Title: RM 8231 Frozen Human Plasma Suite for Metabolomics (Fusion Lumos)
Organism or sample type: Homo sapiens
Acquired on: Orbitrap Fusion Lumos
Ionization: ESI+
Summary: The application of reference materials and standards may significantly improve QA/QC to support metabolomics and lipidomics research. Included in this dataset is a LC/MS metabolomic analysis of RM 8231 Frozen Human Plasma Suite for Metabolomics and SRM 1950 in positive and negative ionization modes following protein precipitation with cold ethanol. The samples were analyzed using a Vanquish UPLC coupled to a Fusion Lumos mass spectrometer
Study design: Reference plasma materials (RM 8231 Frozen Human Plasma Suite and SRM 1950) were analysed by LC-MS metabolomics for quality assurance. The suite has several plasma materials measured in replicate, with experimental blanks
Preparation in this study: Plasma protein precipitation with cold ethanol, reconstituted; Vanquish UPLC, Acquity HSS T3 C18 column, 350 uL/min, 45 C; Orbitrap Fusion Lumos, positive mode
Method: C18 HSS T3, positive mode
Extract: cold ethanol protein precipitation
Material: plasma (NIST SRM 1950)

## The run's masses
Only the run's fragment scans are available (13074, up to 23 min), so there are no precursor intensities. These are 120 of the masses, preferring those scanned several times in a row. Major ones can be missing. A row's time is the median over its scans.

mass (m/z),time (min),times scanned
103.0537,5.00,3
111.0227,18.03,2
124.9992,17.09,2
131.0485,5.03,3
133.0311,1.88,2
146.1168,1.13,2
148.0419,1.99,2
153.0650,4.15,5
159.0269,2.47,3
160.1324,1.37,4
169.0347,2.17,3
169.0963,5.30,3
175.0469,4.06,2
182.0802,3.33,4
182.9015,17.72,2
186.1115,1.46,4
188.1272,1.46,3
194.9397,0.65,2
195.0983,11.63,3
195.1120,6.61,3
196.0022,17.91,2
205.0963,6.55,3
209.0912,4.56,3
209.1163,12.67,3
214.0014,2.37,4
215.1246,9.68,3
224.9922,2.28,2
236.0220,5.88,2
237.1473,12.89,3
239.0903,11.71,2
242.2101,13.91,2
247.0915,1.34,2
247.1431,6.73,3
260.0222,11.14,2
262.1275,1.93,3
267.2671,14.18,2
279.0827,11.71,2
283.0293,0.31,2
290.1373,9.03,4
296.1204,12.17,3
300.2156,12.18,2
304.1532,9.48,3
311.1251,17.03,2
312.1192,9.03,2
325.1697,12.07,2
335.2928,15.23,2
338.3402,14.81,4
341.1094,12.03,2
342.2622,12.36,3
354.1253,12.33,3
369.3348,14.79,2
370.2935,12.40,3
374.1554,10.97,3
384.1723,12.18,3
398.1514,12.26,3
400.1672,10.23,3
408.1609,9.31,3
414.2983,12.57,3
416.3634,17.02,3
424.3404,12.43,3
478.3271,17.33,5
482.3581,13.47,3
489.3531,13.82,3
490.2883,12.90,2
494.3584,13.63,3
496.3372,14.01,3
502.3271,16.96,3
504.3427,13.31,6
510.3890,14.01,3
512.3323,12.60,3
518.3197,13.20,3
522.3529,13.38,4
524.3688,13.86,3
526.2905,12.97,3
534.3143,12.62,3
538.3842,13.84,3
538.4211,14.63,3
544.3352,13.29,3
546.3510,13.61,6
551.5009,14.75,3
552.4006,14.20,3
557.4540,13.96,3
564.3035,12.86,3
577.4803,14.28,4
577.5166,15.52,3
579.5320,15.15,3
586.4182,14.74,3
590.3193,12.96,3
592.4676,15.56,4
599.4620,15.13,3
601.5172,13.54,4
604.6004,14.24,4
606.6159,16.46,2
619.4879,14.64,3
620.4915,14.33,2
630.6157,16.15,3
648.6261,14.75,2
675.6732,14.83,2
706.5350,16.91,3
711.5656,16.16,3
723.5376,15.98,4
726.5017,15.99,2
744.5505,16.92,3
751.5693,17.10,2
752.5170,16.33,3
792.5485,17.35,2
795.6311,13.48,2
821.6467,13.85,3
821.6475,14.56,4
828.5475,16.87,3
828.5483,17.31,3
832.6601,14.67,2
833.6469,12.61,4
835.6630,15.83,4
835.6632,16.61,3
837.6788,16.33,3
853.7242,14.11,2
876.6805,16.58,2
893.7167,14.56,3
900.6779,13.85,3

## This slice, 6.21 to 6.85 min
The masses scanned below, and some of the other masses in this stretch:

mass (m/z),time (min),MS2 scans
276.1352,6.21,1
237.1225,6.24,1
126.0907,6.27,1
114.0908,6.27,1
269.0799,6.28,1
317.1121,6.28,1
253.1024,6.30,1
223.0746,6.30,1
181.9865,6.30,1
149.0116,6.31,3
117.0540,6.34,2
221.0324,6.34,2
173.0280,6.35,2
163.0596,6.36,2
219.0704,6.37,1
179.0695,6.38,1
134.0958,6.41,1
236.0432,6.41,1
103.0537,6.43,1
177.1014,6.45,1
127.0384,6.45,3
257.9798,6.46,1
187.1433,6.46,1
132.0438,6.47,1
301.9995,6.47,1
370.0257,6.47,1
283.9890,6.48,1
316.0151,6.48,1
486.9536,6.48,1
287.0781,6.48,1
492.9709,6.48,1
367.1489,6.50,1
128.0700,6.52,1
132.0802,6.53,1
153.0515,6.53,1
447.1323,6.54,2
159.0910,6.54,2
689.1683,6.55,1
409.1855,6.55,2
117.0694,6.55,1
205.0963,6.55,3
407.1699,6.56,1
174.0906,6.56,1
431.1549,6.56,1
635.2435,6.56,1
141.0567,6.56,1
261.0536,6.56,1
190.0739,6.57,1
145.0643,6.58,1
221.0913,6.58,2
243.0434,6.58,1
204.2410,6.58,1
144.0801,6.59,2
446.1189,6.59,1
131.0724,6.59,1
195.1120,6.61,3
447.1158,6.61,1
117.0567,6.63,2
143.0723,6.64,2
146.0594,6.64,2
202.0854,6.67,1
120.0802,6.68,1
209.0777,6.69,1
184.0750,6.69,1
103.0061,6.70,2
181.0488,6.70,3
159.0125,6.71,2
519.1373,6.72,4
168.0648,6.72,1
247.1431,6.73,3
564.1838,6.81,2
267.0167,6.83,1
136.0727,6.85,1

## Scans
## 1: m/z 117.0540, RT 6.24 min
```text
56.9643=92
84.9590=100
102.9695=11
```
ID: Ion formula probably C5H9O3+. The call may need more than this one scan. Much of the strong signal is not assigned to this ion.

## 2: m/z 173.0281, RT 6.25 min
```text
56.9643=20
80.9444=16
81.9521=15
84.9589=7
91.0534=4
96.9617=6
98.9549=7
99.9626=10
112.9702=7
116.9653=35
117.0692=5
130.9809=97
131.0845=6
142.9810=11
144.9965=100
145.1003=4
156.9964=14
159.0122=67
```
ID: Reads as inorganic or metal-containing ion. This scan alone may not settle the call. Confidence 0.78.

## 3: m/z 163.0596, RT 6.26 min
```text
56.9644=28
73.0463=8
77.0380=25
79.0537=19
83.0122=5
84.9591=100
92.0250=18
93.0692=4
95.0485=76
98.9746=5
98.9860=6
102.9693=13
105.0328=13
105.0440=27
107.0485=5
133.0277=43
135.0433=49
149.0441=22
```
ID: Ion formula probably C6H11O5+. Much of the strong signal is not assigned to this ion.

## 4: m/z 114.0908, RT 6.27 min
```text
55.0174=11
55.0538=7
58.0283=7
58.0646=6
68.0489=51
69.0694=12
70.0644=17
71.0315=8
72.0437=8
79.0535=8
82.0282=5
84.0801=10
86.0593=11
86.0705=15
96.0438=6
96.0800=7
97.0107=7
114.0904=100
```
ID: Ion C6H12NO+, likely [M+H]+ of C6H11NO; structure open. Confidence 0.72.
Possible structures for C6H11NO [M+H]+ (probability):
  Caprolactam, OC1=NCCCCC1 0.33
  2-imino-4-methylpentanal, CC(C)CC(=N)C=O 0.05
  2-iminohexanal, CCCCC(=N)C=O 0.05
  something else 0.57
Peak formulas, by exact mass:
  m/z 114.0904 C6H12NO+ (precursor)
  m/z 96.0800 C6H10N+ (loss of H2O)
  m/z 86.0593 C4H8NO+ (loss of C2H4)
  m/z 84.0801 C5H10N+ (loss of CH2O)
  m/z 79.0535 C6H7+ (loss of H2O + NH3)
  m/z 72.0437 C3H6NO+ (loss of C3H6)
  m/z 70.0644 C4H8N+ (loss of C2H4O)
  m/z 69.0694 C5H9+ (loss of CH3NO)
  m/z 68.0489 C4H6N+ (loss of C2H6O)
  m/z 58.0646 C3H8N+ (loss of C3H4O)
  m/z 58.0283 C2H4NO+ (loss of C4H8)
  m/z 55.0538 C4H7+ (loss of C2H5NO)
  m/z 55.0174 C3H3O+ (loss of C3H9N)

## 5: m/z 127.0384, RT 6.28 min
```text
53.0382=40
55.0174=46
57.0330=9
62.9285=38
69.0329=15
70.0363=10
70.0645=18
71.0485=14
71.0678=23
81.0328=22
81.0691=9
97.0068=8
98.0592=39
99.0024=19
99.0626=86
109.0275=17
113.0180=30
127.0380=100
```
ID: Precursor loses H2O to 109.0275, CH2O2 to 81.0328, C2H2O3 to 53.0382. Fragments with one fitting formula: 109.0275 C6H5O2+, 81.0328 C5H5O+, 71.0485 C4H7O+, 69.0329 C4H5O+, 57.0330 C3H5O+, 55.0174 C3H3O+, 53.0382 C4H5+.

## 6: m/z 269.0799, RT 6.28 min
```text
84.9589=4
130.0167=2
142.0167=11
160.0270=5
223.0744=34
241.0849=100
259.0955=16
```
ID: Ion formula probably C16H13O4+. Confidence 0.79.
Peak formulas, by exact mass:
  m/z 241.0849 C15H13O3+ (loss of CO)
  m/z 223.0744 C15H11O2+ (loss of CH2O2)

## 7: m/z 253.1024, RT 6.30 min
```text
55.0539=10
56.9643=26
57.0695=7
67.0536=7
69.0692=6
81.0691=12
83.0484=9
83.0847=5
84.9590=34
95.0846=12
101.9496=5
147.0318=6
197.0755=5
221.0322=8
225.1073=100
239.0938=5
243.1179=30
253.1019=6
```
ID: Ion formula probably C11H18NaO5+. The call may need more than this one scan. Confidence 0.55.
Peak formulas, by exact mass:
  m/z 253.1019 C11H18NaO5+ (precursor)
  m/z 225.1073 C10H18NaO4+ (loss of CO)
  m/z 95.0846 C7H11+
  m/z 83.0847 C6H11+
  m/z 83.0484 C5H7O+
  m/z 81.0691 C6H9+
  m/z 69.0692 C5H9+
  m/z 67.0536 C5H7+
  m/z 57.0695 C4H9+
  m/z 55.0539 C4H7+

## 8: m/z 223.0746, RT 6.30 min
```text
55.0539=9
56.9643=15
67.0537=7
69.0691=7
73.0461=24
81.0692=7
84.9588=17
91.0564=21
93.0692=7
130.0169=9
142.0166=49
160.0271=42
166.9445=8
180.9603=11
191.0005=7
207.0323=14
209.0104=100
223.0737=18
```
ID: Fragments with one fitting formula: 81.0692 C6H9+, 69.0691 C5H9+, 67.0537 C5H7+, 55.0539 C4H7+.

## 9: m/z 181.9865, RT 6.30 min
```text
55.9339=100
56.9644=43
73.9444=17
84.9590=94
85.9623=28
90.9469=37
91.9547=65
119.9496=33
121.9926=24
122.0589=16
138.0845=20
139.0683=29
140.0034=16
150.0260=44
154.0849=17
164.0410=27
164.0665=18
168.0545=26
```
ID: Probably not a sample metabolite as such: iron adduct ion, FeC3H10O5+. Confidence 0.90.

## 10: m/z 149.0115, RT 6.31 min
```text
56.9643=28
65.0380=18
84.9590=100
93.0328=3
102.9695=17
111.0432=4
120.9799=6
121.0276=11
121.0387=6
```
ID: Precursor loses C2H6O to 102.9695.

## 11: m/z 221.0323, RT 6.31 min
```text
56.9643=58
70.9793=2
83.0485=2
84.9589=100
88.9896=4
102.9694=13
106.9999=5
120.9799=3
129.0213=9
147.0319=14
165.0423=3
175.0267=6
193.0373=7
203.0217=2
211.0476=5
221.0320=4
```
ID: Probably not a sample metabolite as such: calcium adduct ion, CaC6H13O6+. Confidence 0.94.

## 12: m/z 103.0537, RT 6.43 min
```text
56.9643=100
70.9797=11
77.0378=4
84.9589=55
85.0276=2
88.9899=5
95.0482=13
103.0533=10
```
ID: Ion formula C8H7+; adduct and structure open. May be an in-source fragment. Much of the strong signal is not assigned to this ion.

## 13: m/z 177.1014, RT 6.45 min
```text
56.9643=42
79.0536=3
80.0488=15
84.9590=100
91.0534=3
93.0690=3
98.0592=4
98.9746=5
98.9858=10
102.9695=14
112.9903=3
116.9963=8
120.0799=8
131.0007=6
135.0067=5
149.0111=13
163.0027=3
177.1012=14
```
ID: Ion formula C10H13N2O+; adduct and structure open. Much of the strong signal is not assigned to this ion.

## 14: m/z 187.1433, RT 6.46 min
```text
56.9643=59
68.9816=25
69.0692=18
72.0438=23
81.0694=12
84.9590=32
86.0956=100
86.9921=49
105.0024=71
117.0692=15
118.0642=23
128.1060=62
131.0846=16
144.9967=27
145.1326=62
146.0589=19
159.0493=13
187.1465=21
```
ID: Ion C9H19N2O2+, likely [M+H]+ of C9H18N2O2; structure open. Much of the strong signal is not assigned to this ion.

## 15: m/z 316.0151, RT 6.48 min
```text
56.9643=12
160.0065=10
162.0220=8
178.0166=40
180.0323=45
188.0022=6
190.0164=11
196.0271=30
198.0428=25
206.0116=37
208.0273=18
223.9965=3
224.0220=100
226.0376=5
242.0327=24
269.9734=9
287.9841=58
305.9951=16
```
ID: Precursor loses C2H4 to 287.9841.

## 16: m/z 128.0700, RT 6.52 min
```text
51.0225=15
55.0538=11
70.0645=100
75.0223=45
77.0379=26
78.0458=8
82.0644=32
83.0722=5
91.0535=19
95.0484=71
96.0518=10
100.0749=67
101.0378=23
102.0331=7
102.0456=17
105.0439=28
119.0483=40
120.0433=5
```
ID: Tentative formulas, best first: C6H10NO2+, score 0.82. Top candidate: [M+H]+ of C6H9NO2. If C6H10NO2+: fragment formulas: 100.0749 C5H10NO+, 82.0644 C5H8N+, 70.0645 C4H8N+, 55.0538 C4H7+, 51.0225 C4H3+. Precursor loses CO to 100.0749, CH2O2 to 82.0644.

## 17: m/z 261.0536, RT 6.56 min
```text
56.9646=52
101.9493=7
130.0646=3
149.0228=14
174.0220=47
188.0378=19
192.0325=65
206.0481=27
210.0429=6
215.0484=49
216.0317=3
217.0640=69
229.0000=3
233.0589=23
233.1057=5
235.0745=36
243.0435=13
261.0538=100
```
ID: Probably not a sample metabolite as such: calcium adduct ion, CaC11H13N2O3+. Confidence 0.81.

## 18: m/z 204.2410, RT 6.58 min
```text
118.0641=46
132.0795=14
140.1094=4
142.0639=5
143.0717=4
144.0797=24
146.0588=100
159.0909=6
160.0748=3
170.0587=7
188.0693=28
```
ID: Unknown.

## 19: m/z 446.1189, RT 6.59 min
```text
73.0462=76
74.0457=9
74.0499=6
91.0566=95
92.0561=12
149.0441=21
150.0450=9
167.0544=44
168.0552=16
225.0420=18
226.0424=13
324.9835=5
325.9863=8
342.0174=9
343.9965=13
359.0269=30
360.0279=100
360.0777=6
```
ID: Reads as siloxane background ion. Confidence 0.95.

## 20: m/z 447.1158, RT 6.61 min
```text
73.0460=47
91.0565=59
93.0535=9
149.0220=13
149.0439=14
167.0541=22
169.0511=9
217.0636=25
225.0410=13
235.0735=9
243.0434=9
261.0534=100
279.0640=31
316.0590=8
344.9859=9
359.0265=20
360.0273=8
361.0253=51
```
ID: Fragments with one fitting formula: 93.0535 C3H9O3+.

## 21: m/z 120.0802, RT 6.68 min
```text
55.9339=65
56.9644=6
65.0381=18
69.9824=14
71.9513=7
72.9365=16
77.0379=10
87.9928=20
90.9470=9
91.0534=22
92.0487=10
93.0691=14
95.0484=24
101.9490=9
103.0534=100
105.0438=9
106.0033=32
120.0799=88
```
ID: Ion formula C8H10N+; adduct and structure open.

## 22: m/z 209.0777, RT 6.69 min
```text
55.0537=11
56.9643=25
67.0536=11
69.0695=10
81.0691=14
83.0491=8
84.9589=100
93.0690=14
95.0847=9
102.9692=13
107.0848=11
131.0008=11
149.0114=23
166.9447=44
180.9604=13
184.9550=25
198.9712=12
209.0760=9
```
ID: Ion formula C9H14NaO4+; adduct and structure open. Another ion of the same compound would help confirm this. Much of the strong signal is not assigned to this ion.

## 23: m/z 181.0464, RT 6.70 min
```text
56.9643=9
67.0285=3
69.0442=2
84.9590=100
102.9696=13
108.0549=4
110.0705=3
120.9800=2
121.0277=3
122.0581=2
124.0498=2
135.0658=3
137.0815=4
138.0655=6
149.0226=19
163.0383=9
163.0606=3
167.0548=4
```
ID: Ion formula probably C7H10NaO4+. Another ion of the same compound would help confirm this. Much of the strong signal is not assigned to this ion.

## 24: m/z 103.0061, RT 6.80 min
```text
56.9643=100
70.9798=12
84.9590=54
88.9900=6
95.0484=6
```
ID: Reads as inorganic or metal-containing ion. Confidence 0.80.

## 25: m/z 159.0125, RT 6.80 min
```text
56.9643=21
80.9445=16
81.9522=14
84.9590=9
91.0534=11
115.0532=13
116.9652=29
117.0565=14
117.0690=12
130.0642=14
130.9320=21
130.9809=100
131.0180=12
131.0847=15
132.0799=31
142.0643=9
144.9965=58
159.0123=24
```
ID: Precursor loses CO to 131.0180, C2H4 to 130.9809, C3H6 to 116.9652.

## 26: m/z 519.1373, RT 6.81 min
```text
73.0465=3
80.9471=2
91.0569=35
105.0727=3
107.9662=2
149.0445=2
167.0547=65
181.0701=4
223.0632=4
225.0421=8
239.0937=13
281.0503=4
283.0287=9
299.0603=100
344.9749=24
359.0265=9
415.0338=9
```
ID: Reads as siloxane background ion. Confidence 0.95.

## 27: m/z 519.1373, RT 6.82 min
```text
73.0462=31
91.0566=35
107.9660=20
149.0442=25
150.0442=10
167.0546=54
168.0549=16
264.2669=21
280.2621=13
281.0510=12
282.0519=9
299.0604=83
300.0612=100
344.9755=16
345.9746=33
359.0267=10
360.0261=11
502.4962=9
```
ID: Fragments with one fitting formula: 149.0442 C6H5N4O+.

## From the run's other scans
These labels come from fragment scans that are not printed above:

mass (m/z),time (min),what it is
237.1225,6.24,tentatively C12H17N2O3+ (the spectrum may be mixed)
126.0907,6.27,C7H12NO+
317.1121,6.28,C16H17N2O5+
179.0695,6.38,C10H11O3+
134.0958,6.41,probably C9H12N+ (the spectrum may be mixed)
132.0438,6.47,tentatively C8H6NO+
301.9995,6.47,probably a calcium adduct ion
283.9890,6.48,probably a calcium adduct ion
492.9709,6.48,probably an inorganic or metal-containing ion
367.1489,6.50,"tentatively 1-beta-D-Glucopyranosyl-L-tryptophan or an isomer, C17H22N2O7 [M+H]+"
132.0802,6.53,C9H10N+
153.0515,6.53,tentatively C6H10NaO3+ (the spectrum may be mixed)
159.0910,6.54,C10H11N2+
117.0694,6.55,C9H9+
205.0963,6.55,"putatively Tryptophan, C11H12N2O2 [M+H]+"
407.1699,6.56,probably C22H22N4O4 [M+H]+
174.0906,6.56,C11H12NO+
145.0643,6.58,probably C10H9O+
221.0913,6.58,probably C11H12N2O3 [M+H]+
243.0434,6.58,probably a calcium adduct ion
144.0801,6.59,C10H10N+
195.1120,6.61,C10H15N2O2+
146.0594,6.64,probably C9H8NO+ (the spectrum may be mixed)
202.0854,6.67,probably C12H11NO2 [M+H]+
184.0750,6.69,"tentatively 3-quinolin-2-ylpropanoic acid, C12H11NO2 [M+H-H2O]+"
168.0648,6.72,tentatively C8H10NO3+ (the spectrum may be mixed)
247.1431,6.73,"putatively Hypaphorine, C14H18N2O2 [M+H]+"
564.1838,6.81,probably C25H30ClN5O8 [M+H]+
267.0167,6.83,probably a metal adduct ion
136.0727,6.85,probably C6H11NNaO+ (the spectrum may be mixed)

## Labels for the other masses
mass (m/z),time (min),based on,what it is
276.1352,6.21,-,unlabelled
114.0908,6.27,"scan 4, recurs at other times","probably C6H11NO [M+H]+ (perhaps background, or a peak's tail)"
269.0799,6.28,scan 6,tentatively C16H13O4+
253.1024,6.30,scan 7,tentatively C11H18NaO5+
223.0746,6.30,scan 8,unlabelled
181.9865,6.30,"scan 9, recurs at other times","probably an iron adduct ion (perhaps background, or a peak's tail)"
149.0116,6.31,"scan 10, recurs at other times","unlabelled (perhaps background, or a peak's tail)"
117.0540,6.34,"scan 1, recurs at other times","tentatively C5H9O3+ (the spectrum may be mixed) (perhaps background, or a peak's tail)"
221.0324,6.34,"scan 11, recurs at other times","probably a calcium adduct ion (perhaps background, or a peak's tail)"
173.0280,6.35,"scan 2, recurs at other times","probably an inorganic or metal-containing ion (perhaps background, or a peak's tail)"
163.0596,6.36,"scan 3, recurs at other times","tentatively C6H11O5+ (the spectrum may be mixed) (perhaps background, or a peak's tail)"
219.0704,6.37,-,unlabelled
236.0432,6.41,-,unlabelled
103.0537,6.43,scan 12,probably C8H7+ (the spectrum may be mixed)
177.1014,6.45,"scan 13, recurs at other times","probably C10H13N2O+ (the spectrum may be mixed) (perhaps background, or a peak's tail)"
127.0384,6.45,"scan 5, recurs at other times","unlabelled (perhaps background, or a peak's tail)"
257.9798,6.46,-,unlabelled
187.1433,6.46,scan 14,probably C9H18N2O2 [M+H]+ (the spectrum may be mixed)
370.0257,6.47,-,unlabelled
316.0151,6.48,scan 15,unlabelled
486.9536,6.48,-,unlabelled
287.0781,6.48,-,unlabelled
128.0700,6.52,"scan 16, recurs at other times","unlabelled (perhaps background, or a peak's tail)"
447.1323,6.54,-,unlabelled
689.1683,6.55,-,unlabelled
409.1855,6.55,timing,probably [2M+H]+ of the molecule that gives 205.0963 (putatively Tryptophan)
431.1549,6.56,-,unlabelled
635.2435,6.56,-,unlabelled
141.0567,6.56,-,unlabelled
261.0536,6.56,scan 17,probably a calcium adduct ion
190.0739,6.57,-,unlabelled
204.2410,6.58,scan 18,unlabelled
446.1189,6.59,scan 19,probably a siloxane background ion
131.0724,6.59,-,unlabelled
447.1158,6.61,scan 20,unlabelled
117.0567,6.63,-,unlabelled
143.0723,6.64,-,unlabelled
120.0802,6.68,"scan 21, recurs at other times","probably C8H10N+ (perhaps background, or a peak's tail)"
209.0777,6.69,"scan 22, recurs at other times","probably C9H14NaO4+ (the spectrum may be mixed) (perhaps background, or a peak's tail)"
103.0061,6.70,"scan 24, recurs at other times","probably an inorganic or metal-containing ion (perhaps background, or a peak's tail)"
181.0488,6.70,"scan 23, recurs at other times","tentatively C7H10NaO4+ (the spectrum may be mixed) (perhaps background, or a peak's tail)"
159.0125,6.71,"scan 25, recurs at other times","unlabelled (perhaps background, or a peak's tail)"
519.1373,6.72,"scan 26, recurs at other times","probably a siloxane background ion (perhaps background, or a peak's tail)"

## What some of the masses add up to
- At 6.55 min, 2 masses probably come from one molecule, putatively Tryptophan (C11H12N2O2): 205.0963 [M+H]+ and 409.1855 [2M+H]+.